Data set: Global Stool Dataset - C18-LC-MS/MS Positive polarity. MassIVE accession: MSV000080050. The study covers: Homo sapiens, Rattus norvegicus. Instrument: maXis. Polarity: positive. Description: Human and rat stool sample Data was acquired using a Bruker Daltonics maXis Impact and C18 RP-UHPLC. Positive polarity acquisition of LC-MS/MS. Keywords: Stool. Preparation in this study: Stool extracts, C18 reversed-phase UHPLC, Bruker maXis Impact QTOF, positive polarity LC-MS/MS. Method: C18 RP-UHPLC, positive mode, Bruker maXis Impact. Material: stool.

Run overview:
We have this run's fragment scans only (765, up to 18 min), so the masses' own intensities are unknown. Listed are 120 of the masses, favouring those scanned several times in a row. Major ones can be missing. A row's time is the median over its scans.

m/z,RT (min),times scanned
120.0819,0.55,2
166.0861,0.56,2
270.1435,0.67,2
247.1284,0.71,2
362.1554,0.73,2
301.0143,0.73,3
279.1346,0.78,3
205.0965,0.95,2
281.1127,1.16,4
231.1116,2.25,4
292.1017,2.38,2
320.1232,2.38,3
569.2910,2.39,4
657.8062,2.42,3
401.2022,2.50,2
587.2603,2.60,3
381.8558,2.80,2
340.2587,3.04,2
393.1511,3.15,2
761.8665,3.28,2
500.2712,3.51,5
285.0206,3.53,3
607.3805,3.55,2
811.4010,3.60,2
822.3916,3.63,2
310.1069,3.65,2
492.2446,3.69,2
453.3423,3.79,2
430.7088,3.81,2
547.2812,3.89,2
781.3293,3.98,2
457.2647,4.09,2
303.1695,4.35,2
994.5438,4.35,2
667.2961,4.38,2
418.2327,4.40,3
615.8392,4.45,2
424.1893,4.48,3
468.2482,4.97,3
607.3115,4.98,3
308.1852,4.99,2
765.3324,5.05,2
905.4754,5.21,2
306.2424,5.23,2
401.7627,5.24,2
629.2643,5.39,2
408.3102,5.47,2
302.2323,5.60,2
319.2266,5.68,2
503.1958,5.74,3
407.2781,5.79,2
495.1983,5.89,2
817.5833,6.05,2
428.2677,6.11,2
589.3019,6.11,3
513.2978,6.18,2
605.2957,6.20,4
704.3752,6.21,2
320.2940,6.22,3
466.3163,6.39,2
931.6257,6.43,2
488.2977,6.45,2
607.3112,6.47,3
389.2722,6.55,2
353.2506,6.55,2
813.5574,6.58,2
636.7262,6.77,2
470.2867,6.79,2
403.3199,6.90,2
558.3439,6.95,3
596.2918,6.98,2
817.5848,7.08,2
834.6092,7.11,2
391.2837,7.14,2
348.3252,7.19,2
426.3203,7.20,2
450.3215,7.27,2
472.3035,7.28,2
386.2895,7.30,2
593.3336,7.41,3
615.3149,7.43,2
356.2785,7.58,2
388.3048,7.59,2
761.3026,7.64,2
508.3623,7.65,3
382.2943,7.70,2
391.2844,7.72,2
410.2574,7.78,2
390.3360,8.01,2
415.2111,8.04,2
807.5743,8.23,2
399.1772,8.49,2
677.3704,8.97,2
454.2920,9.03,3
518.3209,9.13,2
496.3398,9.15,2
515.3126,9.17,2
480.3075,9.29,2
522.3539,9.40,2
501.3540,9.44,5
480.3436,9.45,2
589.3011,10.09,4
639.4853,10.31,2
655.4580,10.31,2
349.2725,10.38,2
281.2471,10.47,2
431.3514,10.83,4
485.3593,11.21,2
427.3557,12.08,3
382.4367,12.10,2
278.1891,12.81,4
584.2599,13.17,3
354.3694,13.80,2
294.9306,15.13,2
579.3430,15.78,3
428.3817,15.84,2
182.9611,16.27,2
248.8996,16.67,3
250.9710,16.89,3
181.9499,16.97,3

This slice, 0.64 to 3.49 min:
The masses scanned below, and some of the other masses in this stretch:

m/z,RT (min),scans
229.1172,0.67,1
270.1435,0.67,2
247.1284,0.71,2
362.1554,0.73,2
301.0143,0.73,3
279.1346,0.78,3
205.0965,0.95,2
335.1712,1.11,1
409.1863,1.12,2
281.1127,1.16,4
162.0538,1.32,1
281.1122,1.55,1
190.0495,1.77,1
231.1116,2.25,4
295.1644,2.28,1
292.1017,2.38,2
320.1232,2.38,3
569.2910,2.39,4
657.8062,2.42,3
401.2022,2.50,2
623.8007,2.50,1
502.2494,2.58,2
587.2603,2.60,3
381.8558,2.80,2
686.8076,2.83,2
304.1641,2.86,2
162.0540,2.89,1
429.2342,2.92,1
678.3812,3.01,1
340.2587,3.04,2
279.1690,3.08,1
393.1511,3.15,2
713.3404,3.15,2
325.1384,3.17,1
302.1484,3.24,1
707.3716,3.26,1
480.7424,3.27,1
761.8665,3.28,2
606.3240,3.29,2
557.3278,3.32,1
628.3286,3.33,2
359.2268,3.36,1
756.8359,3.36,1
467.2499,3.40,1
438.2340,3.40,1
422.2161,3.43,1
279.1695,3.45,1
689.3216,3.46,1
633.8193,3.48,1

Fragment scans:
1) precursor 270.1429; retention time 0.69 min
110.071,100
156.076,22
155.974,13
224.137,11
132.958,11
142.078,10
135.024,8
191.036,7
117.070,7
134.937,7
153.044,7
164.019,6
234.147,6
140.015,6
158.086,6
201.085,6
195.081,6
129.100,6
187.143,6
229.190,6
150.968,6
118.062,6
Neutral losses: CH2O2 to 224.137. By mass alone: 156.076 C6H10N3O2+, 110.071 C5H8N3+.

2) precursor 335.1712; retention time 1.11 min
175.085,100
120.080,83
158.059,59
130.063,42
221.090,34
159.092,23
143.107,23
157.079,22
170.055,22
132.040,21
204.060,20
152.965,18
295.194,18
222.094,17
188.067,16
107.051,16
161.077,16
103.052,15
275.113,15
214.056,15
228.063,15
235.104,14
By mass alone: 170.055 C6H8N3O3+, 159.092 C10H11N2+, 120.080 C8H10N+.

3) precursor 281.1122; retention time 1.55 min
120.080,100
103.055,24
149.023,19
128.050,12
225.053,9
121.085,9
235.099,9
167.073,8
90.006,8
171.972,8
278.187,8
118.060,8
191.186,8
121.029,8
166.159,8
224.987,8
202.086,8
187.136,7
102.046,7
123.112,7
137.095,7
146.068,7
By mass alone: 120.080 C8H10N+.

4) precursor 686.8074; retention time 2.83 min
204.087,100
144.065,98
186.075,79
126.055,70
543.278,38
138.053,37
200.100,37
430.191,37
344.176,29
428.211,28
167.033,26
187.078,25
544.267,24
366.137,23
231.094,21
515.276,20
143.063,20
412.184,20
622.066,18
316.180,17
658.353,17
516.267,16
By mass alone: 144.065 C6H10NO3+, 126.055 C6H8NO2+.

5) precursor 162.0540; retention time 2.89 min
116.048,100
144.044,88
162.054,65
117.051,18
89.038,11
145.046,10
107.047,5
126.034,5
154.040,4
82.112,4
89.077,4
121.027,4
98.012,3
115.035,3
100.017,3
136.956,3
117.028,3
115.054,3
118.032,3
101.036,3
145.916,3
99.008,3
Neutral losses: CH2O2 to 116.048. By mass alone: 116.048 C8H6N+, 89.038 C7H5+.

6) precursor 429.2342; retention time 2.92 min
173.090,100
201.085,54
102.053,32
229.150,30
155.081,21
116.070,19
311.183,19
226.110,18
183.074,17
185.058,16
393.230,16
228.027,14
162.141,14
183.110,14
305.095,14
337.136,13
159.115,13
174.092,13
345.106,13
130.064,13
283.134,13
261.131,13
Best ion formula, uncertain: C19H33N4O7+.

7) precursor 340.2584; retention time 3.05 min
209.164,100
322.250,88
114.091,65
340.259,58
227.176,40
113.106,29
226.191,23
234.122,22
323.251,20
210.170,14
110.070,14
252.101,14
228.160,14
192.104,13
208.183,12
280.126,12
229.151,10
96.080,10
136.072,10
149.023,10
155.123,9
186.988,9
By mass alone: 114.091 C6H12NO+, 96.080 C6H10N+.

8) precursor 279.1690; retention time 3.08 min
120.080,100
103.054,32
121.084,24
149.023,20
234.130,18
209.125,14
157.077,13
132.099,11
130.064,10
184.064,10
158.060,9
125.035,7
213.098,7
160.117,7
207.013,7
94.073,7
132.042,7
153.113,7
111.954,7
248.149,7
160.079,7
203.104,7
Likely formula C15H22N2O3 ([M+H]+, ion C15H23N2O3+). A better scan would help confirm this.

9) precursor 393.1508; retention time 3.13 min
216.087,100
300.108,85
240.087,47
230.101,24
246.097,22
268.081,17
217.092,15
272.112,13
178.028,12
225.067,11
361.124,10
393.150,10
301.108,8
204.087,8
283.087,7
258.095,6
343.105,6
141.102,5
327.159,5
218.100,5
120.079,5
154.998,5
[M+H]+ of C16H20N6O6; best candidate, uncertain: COC(=O)NC(C(=O)OC)C(O)Cc1c(C)nc2n(C)c3nc[nH]c3c(=O)n12.
Structure candidates for C16H20N6O6 [M+H]+, most likely first:
  COC(=O)NC(C(=O)OC)C(O)Cc1c(C)nc2n(C)c3nc[nH]c3c(=O)n12, p=63%
  COC(=O)NC(CC(O)c1c(C)nc2n(C)c3nc[nH]c3c(=O)n12)C(=O)OC (in silico), p=3%
  none of these, p=34%

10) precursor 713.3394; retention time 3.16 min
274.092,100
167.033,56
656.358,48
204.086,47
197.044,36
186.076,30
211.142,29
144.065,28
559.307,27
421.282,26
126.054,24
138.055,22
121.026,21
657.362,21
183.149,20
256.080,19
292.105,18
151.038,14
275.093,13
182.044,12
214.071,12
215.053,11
By mass alone: 144.065 C6H10NO3+.

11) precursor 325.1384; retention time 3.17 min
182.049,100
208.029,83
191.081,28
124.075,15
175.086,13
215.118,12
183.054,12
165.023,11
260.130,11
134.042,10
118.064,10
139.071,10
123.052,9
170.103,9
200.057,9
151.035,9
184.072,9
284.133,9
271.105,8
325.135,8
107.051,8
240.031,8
By mass alone: 170.103 C6H12N5O+, 124.075 C7H10NO+, 118.064 C8H8N+.

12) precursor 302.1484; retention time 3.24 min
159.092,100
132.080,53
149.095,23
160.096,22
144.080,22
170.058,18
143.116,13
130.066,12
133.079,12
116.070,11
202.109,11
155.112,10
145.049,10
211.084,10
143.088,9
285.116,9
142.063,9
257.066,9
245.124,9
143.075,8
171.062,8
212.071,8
Tentatively trp-pro, NC(Cc1c[nH]c2ccccc12)C(=O)N1CCCC1C(=O)O or a related isomer (C16H19N3O3, [M+H]+). A better scan would help confirm this.
Structure candidates for C16H19N3O3 [M+H]+, most likely first:
  trp-pro, NC(Cc1c[nH]c2ccccc12)C(=O)N1CCCC1C(=O)O, p=46%
  none of these, p=54%

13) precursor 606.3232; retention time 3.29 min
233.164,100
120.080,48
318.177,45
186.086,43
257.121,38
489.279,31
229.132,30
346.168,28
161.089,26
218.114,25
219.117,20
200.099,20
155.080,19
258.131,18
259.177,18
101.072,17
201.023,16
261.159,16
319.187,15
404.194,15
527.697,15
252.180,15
Likely formula C28H43N7O8 ([M+H]+, ion C28H44N7O8+).

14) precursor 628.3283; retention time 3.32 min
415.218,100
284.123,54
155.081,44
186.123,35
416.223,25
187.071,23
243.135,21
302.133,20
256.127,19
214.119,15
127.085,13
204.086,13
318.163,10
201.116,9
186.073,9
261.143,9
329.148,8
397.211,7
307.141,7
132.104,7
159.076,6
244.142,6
Likely formula C27H45N7O10 ([M+H]+, ion C27H46N7O10+).
Structure candidates for C27H45N7O10 [M+H]+, most likely first:
  CCC(C)C(NC(=O)C(CCC(=O)O)NC(=O)CNC(=O)C1CCCN1C(=O)C(NC(=O)C(N)CC(N)=O)C(C)C)C(=O)O (in silico), p=8%
  CC(C)CC(NC(=O)C(CCC(=O)O)NC(=O)CNC(=O)C1CCCN1C(=O)C(NC(=O)C(N)CC(N)=O)C(C)C)C(=O)O (in silico), p=3%
  none of these, p=89%

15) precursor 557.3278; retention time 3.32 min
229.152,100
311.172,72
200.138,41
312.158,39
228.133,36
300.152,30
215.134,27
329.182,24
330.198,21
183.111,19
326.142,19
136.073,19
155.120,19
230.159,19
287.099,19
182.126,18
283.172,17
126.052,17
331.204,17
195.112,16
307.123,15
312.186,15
Best ion formula, uncertain: C25H45N6O8+. A better scan would help confirm this.

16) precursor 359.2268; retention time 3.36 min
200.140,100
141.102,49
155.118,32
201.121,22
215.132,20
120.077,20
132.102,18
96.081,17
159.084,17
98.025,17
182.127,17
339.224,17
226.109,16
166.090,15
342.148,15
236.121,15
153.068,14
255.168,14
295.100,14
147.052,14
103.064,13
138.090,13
By mass alone: 141.102 C7H13N2O+, 132.102 C6H14NO2+.

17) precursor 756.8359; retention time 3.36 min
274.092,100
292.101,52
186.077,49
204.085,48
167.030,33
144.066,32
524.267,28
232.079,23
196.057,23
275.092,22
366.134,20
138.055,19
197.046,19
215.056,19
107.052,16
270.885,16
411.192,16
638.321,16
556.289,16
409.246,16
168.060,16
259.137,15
By mass alone: 138.055 C7H8NO2+.

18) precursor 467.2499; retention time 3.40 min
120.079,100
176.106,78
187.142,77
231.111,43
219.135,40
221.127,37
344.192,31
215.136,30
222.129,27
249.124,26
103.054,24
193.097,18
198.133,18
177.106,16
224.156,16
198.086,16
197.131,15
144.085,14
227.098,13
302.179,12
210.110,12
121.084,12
Likely formula C22H34N4O7 ([M+H]+, ion C22H35N4O7+). Likely class: Polypeptides. A better scan would help confirm this.
Structure candidates for C22H34N4O7 [M+H]+, most likely first:
  CC(C)CC(NC(=O)C(NC(=O)C(N)Cc1ccccc1)C(C)O)C(=O)NC(CO)C(=O)O (in silico), p=13%
  CCC(C)C(NC(=O)C(NC(=O)C(N)Cc1ccccc1)C(C)O)C(=O)NC(CO)C(=O)O (in silico), p=5%
  none of these, p=82%

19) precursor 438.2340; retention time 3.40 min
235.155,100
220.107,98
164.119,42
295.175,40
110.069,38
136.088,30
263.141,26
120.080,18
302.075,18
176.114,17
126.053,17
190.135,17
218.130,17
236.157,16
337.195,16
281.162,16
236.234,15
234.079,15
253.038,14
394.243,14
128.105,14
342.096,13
Neutral losses: CO2 to 394.243. By mass alone: 120.080 C8H10N+.

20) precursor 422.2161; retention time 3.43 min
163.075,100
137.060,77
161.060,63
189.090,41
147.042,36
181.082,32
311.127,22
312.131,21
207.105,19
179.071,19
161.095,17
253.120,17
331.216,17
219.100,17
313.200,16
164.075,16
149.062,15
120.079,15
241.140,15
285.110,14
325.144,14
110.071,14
By mass alone: 110.071 C5H8N3+.

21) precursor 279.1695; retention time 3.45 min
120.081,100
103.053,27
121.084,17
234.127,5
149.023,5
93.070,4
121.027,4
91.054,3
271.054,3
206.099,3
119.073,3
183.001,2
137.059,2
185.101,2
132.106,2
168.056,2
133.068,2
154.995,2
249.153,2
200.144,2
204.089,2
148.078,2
Tentatively 2-[[(2S)-2-amino-3-phenylpropanoyl]amino]hexanoic acid, CCCCC(NC(=O)C(N)Cc1ccccc1)C(=O)O or a related isomer (C15H22N2O3, [M+H]+).

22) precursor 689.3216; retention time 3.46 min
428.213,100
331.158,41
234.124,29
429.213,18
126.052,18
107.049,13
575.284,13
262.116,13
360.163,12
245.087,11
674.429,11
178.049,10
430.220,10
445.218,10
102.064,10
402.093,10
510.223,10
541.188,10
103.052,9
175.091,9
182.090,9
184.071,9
Best ion formula, uncertain: C31H45N8O10+. A better scan would help confirm this.

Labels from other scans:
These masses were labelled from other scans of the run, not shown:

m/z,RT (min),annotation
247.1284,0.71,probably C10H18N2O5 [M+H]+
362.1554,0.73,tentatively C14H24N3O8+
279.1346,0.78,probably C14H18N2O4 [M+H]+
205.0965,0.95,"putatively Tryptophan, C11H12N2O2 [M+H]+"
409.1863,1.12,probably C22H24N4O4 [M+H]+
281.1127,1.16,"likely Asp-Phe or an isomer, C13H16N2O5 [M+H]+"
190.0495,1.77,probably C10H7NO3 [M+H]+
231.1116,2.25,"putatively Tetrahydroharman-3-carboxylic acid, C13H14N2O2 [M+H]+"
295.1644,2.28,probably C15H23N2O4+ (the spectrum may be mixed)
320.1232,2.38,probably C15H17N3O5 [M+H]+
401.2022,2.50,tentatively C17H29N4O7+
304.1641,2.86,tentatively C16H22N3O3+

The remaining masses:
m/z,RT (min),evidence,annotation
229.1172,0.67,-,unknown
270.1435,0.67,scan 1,unknown
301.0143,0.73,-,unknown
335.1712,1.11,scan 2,unknown
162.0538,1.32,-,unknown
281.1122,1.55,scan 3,unknown
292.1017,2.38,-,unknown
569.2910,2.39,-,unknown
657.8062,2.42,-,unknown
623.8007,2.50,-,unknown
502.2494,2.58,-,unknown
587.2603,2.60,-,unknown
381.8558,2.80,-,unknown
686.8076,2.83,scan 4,unknown
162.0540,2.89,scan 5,unknown
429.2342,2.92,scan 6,tentatively C19H33N4O7+
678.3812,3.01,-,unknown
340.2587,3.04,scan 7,unknown
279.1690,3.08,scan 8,probably C15H22N2O3 [M+H]+
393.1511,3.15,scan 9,"tentatively COC(=O)NC(C(=O)OC)C(O)Cc1c(C)nc2n(C)c3nc[nH]c3c(=O)n12, C16H20N6O6 [M+H]+"
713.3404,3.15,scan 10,unknown
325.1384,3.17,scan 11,unknown
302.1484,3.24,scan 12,"tentatively trp-pro or an isomer, C16H19N3O3 [M+H]+"
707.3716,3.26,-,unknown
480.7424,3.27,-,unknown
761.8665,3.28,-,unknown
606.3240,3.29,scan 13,probably C28H43N7O8 [M+H]+
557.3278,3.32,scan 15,tentatively C25H45N6O8+
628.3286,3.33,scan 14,probably C27H45N7O10 [M+H]+
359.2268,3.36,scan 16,unknown
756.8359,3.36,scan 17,unknown
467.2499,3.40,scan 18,probably C22H34N4O7 [M+H]+
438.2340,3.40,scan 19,unknown
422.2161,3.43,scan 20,unknown
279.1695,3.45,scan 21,"tentatively 2-[[(2S)-2-amino-3-phenylpropanoyl]amino]hexanoic acid or an isomer, C15H22N2O3 [M+H]+"
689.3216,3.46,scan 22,tentatively C31H45N8O10+
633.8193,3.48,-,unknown